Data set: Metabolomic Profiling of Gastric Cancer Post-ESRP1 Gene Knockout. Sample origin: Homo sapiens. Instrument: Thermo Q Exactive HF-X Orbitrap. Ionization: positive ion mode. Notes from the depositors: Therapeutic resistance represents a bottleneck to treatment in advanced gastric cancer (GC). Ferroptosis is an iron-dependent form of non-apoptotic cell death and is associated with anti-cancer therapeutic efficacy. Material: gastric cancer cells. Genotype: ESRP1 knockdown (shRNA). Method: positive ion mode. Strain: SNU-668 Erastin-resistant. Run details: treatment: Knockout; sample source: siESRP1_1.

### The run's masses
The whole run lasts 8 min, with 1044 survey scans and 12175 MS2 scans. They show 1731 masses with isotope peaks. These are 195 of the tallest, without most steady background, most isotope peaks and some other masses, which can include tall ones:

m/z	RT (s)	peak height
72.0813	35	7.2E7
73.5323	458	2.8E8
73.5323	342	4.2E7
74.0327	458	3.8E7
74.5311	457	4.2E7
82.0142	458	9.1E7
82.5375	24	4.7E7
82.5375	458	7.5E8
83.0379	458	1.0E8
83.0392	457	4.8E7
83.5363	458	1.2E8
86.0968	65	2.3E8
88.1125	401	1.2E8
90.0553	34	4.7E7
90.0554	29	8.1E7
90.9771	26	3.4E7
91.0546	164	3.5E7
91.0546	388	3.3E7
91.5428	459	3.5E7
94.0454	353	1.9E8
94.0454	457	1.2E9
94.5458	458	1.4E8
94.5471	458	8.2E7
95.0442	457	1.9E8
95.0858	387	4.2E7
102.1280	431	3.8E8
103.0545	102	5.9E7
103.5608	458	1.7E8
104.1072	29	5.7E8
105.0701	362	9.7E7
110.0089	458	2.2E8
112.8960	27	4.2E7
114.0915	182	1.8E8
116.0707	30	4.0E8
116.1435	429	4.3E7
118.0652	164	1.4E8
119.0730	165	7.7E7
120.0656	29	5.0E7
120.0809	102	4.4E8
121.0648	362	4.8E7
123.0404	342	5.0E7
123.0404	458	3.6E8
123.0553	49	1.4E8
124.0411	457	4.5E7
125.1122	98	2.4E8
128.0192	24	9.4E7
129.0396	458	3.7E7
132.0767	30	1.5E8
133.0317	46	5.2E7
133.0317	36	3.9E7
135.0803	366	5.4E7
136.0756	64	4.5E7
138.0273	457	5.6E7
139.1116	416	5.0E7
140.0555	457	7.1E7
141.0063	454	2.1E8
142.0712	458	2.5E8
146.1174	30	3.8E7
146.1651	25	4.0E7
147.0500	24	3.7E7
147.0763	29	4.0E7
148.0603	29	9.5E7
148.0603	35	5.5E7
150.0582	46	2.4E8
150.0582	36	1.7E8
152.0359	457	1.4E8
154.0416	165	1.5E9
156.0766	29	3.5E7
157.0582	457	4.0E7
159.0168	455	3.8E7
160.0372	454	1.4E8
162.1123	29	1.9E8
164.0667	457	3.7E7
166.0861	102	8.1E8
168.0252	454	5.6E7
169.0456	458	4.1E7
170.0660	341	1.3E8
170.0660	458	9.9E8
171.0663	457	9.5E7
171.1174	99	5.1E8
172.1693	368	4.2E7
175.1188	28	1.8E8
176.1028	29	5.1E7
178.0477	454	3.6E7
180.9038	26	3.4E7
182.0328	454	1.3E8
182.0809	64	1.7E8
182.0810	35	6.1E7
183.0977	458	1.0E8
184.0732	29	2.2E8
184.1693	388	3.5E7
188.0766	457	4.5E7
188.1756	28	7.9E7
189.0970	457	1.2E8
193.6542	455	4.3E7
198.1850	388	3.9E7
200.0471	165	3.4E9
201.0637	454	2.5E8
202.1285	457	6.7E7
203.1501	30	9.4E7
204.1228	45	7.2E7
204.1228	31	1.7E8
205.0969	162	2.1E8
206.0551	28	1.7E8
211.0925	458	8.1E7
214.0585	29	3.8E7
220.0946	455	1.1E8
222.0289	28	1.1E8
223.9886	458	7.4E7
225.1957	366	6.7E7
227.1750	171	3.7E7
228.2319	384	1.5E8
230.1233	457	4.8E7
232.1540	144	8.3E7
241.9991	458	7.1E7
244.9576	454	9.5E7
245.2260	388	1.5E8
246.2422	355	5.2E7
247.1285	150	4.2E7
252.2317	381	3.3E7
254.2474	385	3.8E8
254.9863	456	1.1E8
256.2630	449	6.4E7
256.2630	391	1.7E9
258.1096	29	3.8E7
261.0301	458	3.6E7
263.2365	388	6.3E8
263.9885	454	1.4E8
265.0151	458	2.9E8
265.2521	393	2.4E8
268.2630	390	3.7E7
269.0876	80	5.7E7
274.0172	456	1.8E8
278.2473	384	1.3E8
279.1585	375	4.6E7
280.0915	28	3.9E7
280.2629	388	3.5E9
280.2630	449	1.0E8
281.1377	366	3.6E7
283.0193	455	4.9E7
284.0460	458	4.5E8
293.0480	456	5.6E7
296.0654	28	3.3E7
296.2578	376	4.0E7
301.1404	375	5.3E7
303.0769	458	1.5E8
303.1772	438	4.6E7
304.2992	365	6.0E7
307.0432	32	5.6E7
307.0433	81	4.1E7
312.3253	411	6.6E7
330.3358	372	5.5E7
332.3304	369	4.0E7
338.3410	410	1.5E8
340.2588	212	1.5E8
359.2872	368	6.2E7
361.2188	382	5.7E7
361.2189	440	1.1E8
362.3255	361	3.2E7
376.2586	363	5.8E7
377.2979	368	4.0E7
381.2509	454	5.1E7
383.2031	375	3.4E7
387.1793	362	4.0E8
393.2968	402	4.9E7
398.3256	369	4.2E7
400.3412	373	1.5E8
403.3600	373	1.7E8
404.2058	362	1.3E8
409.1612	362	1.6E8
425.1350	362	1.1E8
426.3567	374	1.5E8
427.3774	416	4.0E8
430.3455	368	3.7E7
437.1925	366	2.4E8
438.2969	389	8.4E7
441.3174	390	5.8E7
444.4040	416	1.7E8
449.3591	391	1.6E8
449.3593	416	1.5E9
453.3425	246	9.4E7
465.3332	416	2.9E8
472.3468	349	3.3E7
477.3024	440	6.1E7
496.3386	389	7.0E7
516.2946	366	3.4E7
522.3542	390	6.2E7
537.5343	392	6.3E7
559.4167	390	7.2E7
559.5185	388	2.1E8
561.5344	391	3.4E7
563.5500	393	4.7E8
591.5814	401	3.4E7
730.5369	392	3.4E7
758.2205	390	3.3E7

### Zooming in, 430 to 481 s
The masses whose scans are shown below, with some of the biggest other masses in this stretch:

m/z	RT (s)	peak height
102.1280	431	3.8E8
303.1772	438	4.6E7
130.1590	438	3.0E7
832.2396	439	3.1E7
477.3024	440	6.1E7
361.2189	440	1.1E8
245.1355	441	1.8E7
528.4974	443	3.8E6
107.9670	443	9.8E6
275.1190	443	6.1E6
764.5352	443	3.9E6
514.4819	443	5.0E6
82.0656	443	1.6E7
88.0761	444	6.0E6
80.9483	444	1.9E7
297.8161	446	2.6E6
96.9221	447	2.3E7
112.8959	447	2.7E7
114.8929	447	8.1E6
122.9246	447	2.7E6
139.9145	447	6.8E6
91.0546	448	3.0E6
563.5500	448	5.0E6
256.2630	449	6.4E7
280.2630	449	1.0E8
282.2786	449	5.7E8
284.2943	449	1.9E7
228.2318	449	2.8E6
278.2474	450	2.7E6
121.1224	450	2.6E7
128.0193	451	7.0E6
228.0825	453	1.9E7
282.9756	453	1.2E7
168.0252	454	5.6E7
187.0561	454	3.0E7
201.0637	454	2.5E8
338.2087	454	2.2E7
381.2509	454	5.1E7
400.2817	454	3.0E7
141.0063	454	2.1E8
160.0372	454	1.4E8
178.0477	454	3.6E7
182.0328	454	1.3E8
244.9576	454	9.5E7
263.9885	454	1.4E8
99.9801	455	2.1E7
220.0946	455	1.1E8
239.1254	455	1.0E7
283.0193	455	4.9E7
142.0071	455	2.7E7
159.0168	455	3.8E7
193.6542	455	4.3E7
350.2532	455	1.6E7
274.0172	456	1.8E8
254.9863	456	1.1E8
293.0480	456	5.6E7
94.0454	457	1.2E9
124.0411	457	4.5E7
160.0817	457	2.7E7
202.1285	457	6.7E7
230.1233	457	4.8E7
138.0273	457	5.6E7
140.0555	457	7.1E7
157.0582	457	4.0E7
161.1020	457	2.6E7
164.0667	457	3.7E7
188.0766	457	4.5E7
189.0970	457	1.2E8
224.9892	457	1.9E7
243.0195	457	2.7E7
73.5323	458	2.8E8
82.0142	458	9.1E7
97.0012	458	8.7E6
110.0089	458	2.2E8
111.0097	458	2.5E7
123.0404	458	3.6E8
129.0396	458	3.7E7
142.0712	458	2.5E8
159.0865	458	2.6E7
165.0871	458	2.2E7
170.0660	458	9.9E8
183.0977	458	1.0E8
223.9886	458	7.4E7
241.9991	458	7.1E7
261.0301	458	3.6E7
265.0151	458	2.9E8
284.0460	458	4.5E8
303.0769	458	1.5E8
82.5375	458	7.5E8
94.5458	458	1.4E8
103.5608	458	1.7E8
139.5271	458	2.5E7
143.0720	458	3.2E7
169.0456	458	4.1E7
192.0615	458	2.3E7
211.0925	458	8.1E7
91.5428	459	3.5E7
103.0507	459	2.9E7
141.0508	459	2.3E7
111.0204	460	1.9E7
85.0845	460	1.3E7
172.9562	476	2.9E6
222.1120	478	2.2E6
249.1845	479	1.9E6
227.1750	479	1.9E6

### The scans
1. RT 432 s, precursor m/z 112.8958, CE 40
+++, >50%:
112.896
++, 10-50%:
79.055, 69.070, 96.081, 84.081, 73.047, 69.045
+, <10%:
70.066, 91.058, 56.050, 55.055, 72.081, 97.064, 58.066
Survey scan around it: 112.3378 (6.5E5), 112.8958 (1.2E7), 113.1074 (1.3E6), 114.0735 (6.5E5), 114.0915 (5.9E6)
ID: Formula: undetermined. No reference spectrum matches.

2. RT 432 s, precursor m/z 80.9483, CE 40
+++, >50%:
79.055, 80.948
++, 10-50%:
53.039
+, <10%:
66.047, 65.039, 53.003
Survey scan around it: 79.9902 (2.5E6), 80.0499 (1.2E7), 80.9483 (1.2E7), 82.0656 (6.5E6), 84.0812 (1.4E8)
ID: Formula: undetermined. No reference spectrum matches.

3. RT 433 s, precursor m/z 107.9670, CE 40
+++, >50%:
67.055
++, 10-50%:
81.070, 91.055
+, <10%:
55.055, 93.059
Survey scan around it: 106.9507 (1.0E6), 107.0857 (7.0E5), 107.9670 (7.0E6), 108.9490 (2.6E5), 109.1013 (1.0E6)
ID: Formula: undetermined. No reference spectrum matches.

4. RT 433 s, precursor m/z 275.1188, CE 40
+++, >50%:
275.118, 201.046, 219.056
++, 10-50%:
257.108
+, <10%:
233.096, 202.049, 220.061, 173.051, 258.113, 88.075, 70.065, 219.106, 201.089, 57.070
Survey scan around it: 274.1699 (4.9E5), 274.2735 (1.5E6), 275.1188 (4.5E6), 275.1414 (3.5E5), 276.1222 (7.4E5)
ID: Losses from the precursor: H2O to 257.108, C4H8 to 219.056. By mass alone: 88.075 C4H10NO+. Ranked ion formulas (unconfirmed): C15H16FN2O2+ 0.11. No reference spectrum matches.

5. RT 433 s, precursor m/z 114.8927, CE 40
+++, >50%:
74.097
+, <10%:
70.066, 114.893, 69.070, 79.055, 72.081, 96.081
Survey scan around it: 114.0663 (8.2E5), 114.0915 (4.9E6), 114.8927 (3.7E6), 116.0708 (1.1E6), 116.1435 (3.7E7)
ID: Formula: undetermined. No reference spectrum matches.

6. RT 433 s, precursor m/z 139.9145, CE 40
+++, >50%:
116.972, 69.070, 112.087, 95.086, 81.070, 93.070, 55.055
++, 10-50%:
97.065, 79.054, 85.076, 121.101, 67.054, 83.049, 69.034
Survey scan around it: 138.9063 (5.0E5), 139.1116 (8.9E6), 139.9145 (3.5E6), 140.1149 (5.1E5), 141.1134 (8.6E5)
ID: Formula: undetermined. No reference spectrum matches.

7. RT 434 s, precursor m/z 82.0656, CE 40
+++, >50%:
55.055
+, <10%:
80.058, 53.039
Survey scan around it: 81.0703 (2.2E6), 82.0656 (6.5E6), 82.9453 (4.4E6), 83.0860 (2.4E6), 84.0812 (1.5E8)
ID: Tentative composition C5H8N+.
Peak formulas, by exact mass:
  55.055: C4H7+ (loss of HCN)
  53.039: C4H5+ (loss of CH3N)

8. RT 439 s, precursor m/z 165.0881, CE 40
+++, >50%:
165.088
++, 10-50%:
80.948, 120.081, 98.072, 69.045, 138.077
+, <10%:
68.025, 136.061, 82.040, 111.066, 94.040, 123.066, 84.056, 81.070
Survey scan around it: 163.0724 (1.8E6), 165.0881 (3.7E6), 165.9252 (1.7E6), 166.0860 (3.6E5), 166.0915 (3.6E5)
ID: Tentative composition C6H9N6+. This spectrum alone may not be enough to confirm it.
Peak formulas, by exact mass:
  165.088: C6H9N6+ precursor
  138.077: C5H8N5+ (loss of HCN)
  123.066: C5H7N4+ (loss of CH2N2)
  111.066: C4H7N4+ (loss of C2H2N2)
  98.072: C4H8N3+ (loss of C2HN3)
  94.040: C4H4N3+ (loss of C2H5N3)
  84.056: C3H6N3+ (loss of C3H3N3)
  82.040: C3H4N3+ (loss of C3H5N3)
  69.045: C3H5N2+ (loss of C3H4N4)

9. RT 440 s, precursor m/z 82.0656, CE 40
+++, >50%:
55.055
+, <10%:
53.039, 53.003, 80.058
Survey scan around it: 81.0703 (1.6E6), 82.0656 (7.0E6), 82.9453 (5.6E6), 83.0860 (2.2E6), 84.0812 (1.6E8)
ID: Tentative composition C5H8N+.
Peak formulas, by exact mass:
  55.055: C4H7+ (loss of HCN)
  53.039: C4H5+ (loss of CH3N)

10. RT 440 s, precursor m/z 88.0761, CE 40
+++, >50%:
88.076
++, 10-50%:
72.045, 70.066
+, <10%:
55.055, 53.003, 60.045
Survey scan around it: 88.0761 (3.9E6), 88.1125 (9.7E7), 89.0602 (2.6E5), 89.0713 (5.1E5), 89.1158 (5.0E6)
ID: Ion C4H10NO+, likely [M+H]+ of C4H9NO; structure open. The spectrum may be mixed.
Peak formulas, by exact mass:
  88.076: C4H10NO+ precursor
  72.045: C3H6NO+ (loss of CH4)
  70.066: C4H8N+ (loss of H2O)
  60.045: C2H6NO+ (loss of C2H4)
Structure candidates for C4H9NO [M+H]+, most likely first:
  Butyramide, CCCC(N)=O, p=0.18
  Dimethylacetamide, CC(=O)N(C)C, p=0.15
  Isobutyramide, CC(C)C(N)=O, p=0.06
  3-aminobut-3-en-1-ol, C=C(N)CCO, p=0.06
  other, p=0.55

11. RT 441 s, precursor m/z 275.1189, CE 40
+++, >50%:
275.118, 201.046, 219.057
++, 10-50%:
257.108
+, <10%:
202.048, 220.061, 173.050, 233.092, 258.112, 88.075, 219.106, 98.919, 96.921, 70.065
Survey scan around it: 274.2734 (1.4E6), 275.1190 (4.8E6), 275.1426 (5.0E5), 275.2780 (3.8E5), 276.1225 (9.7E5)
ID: Losses from the precursor: H2O to 257.108, C4H8 to 219.057. Ranked ion formulas (unconfirmed): C16H20O2P+ 0.95. If right, neutral C16H19O2P, [M+H]+. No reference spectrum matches.

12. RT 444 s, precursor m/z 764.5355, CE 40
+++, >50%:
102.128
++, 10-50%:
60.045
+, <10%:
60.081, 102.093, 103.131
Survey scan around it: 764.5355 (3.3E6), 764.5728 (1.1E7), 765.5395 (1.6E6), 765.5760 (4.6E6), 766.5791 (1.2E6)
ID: By mass alone: 102.128 C6H16N+, 60.081 C3H10N+, 60.045 C2H6NO+. Formula: undetermined. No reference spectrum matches. The spectrum may be mixed.

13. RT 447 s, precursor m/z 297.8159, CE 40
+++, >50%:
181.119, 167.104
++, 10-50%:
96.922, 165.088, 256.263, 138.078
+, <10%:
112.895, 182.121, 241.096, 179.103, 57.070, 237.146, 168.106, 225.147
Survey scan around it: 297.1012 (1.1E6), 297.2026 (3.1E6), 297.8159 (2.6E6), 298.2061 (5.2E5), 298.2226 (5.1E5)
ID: By mass alone: 57.070 C4H9+. Formula: undetermined. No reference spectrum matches. The spectrum may be mixed.

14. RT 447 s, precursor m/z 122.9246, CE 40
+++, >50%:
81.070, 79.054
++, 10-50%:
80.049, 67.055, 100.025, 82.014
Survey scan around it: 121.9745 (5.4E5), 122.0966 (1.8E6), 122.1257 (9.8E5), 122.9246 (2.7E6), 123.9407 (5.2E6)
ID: Formula: undetermined. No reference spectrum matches.

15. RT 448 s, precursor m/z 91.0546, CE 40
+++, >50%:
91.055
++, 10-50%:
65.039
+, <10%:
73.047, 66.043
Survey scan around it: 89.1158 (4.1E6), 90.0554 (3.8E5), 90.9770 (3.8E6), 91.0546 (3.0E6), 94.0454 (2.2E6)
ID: Tentative composition C7H7+. The spectrum may be mixed.
Peak formulas, by exact mass:
  91.055: C7H7+ precursor
  65.039: C5H5+ (loss of C2H2)

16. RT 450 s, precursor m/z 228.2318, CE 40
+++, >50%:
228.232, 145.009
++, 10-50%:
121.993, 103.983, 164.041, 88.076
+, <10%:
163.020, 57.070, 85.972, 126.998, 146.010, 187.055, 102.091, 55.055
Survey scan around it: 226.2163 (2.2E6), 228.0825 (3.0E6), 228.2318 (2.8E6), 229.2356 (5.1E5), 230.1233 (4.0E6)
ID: Ion formula C14H30NO+; adduct and structure open. Much of the strong signal is not assigned to this ion. The spectrum may be mixed.

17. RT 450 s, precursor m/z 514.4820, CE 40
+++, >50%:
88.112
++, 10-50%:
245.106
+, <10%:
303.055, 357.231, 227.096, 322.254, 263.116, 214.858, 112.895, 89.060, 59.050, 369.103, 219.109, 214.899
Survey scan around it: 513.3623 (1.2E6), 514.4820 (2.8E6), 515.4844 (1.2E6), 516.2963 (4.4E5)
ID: By mass alone: 88.112 C5H14N+. Ranked ion formulas (unconfirmed): C31H64NO4+ 0.28. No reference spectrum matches.

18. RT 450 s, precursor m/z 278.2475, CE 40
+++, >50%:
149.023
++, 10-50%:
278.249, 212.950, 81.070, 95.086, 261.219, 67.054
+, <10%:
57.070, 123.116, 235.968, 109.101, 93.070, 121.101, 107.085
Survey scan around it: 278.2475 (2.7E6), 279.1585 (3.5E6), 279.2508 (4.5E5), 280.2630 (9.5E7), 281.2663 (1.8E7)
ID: Tentative composition C18H32NO+. This scan alone may not settle the call. Much of the strong signal is not assigned to this ion.

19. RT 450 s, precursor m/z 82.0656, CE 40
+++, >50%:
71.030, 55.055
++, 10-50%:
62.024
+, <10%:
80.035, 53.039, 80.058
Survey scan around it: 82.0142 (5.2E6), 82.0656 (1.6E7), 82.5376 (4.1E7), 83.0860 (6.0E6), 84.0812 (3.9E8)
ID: Losses from the precursor: HCN to 55.055. By mass alone: 55.055 C4H7+. Formula: undetermined. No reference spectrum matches. The spectrum may be mixed.

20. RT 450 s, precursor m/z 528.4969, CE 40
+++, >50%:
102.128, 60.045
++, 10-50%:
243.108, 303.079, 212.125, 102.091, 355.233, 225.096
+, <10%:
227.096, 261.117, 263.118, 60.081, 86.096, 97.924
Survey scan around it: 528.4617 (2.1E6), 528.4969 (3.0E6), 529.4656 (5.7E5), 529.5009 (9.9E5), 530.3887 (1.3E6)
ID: By mass alone: 102.128 C6H16N+, 102.091 C5H12NO+, 86.096 C5H12N+, 60.081 C3H10N+, 60.045 C2H6NO+. Ranked ion formulas (unconfirmed): C32H66NO4+ 0.78. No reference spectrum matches.

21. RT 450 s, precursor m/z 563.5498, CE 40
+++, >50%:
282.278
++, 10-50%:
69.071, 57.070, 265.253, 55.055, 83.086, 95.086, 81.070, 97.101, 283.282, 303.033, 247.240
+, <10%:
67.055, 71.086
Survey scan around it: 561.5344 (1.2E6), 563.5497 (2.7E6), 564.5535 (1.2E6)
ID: Ion formula C36H71N2O2+; adduct and structure open. Class: Fatty Acyls.
Peak formulas, by exact mass:
  265.253: C18H33O+
  97.101: C7H13+
  95.086: C7H11+
  83.086: C6H11+
  81.070: C6H9+
  71.086: C5H11+
  69.071: C5H9+
  67.055: C5H7+
  57.070: C4H9+
  55.055: C4H7+

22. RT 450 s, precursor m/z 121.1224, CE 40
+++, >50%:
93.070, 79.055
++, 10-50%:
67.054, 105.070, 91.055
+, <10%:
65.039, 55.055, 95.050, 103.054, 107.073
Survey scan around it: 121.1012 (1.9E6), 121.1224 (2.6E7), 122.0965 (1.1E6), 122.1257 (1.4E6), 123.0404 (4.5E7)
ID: Formula: undetermined. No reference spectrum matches.

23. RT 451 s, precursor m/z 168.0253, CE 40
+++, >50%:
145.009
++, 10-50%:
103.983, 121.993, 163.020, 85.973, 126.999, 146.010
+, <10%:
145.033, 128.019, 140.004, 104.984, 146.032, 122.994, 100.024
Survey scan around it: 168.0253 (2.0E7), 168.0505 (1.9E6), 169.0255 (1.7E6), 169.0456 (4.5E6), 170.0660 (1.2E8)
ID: Reads as magnesium adduct ion (MgC4H6N3O3+).

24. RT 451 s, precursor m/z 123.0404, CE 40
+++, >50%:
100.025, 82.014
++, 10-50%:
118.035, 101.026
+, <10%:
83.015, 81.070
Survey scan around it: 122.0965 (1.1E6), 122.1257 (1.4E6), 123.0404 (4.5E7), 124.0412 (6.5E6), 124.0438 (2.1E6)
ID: Reads as magnesium adduct ion (MgC4H7N2O+).

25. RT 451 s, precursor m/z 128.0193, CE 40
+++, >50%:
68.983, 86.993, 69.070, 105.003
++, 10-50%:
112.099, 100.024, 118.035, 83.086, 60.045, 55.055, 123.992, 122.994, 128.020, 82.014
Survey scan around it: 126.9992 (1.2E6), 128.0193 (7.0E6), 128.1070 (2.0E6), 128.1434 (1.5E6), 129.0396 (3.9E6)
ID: Reads as magnesium adduct ion (MgC3H6NO3+).

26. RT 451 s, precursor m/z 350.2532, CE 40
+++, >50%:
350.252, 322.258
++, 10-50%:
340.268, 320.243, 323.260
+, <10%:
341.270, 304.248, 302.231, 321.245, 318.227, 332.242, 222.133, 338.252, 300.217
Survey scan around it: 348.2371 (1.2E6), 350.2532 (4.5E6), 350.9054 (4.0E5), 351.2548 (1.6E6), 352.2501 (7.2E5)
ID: Losses from the precursor: CH2O to 320.243, CH2O2 to 304.248. Formula: undetermined. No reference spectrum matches.

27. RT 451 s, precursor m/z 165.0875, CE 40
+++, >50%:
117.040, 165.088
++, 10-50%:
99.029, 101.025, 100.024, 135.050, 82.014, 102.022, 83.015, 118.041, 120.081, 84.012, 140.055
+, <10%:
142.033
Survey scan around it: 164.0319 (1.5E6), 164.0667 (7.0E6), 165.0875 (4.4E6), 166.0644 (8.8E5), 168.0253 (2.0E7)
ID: Reads as magnesium adduct ion (MgC7H13N2O+).

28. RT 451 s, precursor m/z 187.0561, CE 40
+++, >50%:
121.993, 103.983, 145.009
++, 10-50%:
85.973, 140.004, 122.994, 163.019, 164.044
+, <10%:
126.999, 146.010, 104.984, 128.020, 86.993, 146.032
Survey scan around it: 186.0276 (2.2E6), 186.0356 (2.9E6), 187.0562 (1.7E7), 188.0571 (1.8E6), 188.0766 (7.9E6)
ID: Reads as magnesium adduct ion (MgC5H11N2O4+).

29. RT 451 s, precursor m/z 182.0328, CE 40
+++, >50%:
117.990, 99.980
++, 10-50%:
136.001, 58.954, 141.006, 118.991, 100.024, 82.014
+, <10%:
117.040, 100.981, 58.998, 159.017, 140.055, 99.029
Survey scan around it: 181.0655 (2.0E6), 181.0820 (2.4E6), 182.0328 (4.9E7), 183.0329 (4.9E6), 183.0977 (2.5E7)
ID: Reads as magnesium adduct ion (MgC6H9N3Cl+).

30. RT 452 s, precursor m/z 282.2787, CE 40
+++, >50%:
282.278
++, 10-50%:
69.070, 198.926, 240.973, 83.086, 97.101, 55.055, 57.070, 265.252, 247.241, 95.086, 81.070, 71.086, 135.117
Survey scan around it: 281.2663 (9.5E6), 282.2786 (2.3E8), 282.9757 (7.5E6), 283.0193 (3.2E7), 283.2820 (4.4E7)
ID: Ion formula C18H36NO+; adduct and structure open. Class: Fatty Acyls. May be an in-source fragment.
Peak formulas, by exact mass:
  282.278: C18H36NO+ precursor
  265.252: C18H33O+ (loss of NH3)
  247.241: C18H31+ (loss of H2O + NH3)
  135.117: C10H15+
  97.101: C7H13+ (loss of C11H23NO)
  95.086: C7H11+ (loss of C11H25NO)
  83.086: C6H11+ (loss of C12H25NO)
  81.070: C6H9+
  71.086: C5H11+
  69.070: C5H9+
  57.070: C4H9+
  55.055: C4H7+

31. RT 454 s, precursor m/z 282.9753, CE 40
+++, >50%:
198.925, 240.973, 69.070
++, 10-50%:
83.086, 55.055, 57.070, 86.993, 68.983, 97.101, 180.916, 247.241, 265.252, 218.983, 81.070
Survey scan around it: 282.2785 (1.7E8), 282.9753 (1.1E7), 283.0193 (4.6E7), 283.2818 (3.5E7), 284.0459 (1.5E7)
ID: By mass alone: 81.070 C6H9+, 69.070 C5H9+, 57.070 C4H9+, 55.055 C4H7+. Formula: undetermined. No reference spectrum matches. The spectrum may be mixed.

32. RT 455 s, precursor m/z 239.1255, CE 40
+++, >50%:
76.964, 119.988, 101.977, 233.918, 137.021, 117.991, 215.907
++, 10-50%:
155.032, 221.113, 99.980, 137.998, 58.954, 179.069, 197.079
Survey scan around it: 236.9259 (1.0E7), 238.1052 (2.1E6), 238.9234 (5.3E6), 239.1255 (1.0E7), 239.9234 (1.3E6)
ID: Losses from the precursor: C3H6 to 197.079. Formula: undetermined. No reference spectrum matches.

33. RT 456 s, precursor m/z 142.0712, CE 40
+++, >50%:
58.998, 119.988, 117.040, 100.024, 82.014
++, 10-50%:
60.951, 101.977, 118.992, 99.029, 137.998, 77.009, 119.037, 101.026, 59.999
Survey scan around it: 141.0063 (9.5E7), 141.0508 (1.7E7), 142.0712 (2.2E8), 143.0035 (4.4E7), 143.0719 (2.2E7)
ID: Losses from the precursor: C3H6 to 100.024. Formula: undetermined. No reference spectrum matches.

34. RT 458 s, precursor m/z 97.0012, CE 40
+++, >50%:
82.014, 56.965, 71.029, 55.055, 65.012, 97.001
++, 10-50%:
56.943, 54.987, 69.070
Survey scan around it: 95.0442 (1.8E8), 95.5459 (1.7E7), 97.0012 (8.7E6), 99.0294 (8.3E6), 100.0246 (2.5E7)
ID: Formula: undetermined. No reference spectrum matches.

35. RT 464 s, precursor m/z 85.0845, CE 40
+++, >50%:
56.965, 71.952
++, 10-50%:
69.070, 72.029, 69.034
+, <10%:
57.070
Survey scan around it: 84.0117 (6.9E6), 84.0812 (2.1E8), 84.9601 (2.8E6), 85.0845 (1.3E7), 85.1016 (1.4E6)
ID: Formula: undetermined. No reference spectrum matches.

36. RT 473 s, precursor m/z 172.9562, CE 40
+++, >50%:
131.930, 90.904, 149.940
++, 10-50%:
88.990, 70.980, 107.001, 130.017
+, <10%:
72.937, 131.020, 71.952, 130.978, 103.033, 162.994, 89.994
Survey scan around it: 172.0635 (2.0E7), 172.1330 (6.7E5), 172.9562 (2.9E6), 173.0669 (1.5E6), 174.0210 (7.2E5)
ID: Formula: undetermined. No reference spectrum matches.

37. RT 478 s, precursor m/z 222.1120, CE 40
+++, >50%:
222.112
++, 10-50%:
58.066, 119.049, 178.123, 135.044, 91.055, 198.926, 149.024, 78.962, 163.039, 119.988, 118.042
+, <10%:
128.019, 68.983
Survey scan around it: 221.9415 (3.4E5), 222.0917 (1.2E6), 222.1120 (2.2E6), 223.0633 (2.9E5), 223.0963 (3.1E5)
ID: Ion C12H16NO3+, likely [M]+ of C12H16NO3; structure open.
Peak formulas, by exact mass:
  222.112: C12H16NO3+ precursor
  178.123: C11H16NO+ (loss of CO2)
  163.039: C9H7O3+ (loss of C3H9N)
  149.024: C8H5O3+ (loss of C4H11N)
  135.044: C8H7O2+ (loss of C4H9NO)
  119.049: C8H7O+ (loss of C4H9NO2)
  118.042: C8H6O+•
  91.055: C7H7+ (loss of C5H9NO3)
  58.066: C3H8N+ (loss of C9H8O3)
Structure candidates for C12H16NO3 [M]+, most likely first:
  C[N+](C)(C)CC(=O)c1ccc(C(=O)O)cc1 (in silico), p=0.20
  other, p=0.80

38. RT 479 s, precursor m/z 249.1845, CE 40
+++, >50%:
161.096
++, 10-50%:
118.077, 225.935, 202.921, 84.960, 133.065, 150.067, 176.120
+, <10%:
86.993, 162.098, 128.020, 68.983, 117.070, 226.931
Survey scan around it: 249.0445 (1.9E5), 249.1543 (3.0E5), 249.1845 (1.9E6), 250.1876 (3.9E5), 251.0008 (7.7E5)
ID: Tentative composition C16H25O2+. This spectrum alone may not be enough to confirm it.
Peak formulas, by exact mass:
  176.120: C12H16O+•
  161.096: C11H13O+ (loss of C5H12O)
  150.067: C9H10O2+•
  133.065: C9H9O+ (loss of C7H16O)
  118.077: C9H10+•
  117.070: C9H9+ (loss of C7H16O2)

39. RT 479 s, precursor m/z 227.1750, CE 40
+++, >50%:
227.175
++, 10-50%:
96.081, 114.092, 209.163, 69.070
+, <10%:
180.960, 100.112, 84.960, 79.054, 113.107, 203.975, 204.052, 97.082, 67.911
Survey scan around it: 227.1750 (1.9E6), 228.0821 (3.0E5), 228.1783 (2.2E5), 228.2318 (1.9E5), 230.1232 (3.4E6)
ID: Tentative composition C12H23N2O2+. This spectrum alone may not be enough to confirm it.
Peak formulas, by exact mass:
  227.175: C12H23N2O2+ precursor
  114.092: C6H12NO+ (loss of C6H11NO)
  113.107: C6H13N2+ (loss of C6H10O2)
  100.112: C6H14N+ (loss of C6H9NO2)
  96.081: C6H10N+ (loss of C6H13NO2)
  79.054: C6H7+ (loss of C6H16N2O2)
  69.070: C5H9+ (loss of C7H14N2O2)

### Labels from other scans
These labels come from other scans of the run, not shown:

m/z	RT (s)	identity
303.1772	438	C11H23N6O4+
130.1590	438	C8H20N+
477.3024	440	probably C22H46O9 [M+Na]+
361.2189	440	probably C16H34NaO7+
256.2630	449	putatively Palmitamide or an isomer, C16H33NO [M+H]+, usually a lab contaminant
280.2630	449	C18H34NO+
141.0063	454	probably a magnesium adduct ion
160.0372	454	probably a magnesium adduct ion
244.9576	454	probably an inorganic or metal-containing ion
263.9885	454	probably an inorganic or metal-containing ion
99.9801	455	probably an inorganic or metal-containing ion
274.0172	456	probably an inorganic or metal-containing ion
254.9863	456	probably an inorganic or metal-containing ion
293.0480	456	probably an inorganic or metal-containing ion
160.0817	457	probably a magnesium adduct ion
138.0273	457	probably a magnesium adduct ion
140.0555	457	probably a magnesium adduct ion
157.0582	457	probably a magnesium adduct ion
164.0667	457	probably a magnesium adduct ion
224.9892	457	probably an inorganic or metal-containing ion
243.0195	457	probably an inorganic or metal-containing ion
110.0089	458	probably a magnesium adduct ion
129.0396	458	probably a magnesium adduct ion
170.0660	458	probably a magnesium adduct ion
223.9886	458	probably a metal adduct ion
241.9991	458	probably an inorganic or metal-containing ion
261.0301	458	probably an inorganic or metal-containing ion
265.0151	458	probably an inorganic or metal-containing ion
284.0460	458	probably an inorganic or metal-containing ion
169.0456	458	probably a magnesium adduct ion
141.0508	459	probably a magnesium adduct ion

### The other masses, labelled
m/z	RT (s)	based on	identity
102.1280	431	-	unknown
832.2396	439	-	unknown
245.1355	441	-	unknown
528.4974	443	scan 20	unknown
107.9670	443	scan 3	unknown
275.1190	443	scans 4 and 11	unknown
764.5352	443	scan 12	unknown
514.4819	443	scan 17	unknown
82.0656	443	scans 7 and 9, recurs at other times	tentatively C5H8N+ (perhaps background, or a peak's tail)
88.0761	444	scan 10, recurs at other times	probably C4H9NO [M+H]+ (the spectrum may be mixed) (perhaps background, or a peak's tail)
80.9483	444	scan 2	unknown
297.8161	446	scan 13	unknown
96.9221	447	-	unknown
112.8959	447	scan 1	unknown
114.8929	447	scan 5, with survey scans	probably an isotope peak of 112.8959
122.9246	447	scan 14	unknown
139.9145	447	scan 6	unknown
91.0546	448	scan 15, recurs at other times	tentatively C7H7+ (the spectrum may be mixed) (perhaps background, or a peak's tail)
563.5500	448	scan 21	C36H71N2O2+
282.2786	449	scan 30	C18H36NO+
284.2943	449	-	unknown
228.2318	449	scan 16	probably C14H30NO+ (the spectrum may be mixed)
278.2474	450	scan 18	tentatively C18H32NO+ (the spectrum may be mixed)
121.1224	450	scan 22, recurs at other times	unknown (perhaps background, or a peak's tail)
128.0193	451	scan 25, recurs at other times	probably a magnesium adduct ion (perhaps background, or a peak's tail)
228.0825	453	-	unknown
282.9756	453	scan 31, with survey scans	probably an isotope peak of 280.9785
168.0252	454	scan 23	probably a magnesium adduct ion
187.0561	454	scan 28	probably a magnesium adduct ion
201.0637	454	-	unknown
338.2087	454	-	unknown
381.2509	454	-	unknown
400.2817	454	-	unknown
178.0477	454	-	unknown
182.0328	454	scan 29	probably a magnesium adduct ion
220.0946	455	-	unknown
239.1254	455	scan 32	unknown
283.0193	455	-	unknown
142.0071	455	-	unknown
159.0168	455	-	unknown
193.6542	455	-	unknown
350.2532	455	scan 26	unknown
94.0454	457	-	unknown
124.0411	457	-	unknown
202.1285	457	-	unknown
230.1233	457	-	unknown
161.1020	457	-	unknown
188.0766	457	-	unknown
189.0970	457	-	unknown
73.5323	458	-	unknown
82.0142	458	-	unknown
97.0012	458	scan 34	unknown
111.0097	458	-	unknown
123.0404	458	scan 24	probably a magnesium adduct ion
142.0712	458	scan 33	unknown
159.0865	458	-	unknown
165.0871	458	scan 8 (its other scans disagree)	tentatively C6H9N6+
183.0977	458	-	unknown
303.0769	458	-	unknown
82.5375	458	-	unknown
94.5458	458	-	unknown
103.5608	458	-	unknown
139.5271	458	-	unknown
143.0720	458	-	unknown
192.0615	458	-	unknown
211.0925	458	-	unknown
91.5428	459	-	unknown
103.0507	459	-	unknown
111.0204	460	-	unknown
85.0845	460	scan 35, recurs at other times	unknown (perhaps background, or a peak's tail)
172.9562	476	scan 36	unknown
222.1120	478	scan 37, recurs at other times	probably C12H16NO3 [M]+ (perhaps background, or a peak's tail)
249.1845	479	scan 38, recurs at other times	tentatively C16H25O2+ (perhaps background, or a peak's tail)
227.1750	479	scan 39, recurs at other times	tentatively C12H23N2O2+ (perhaps background, or a peak's tail)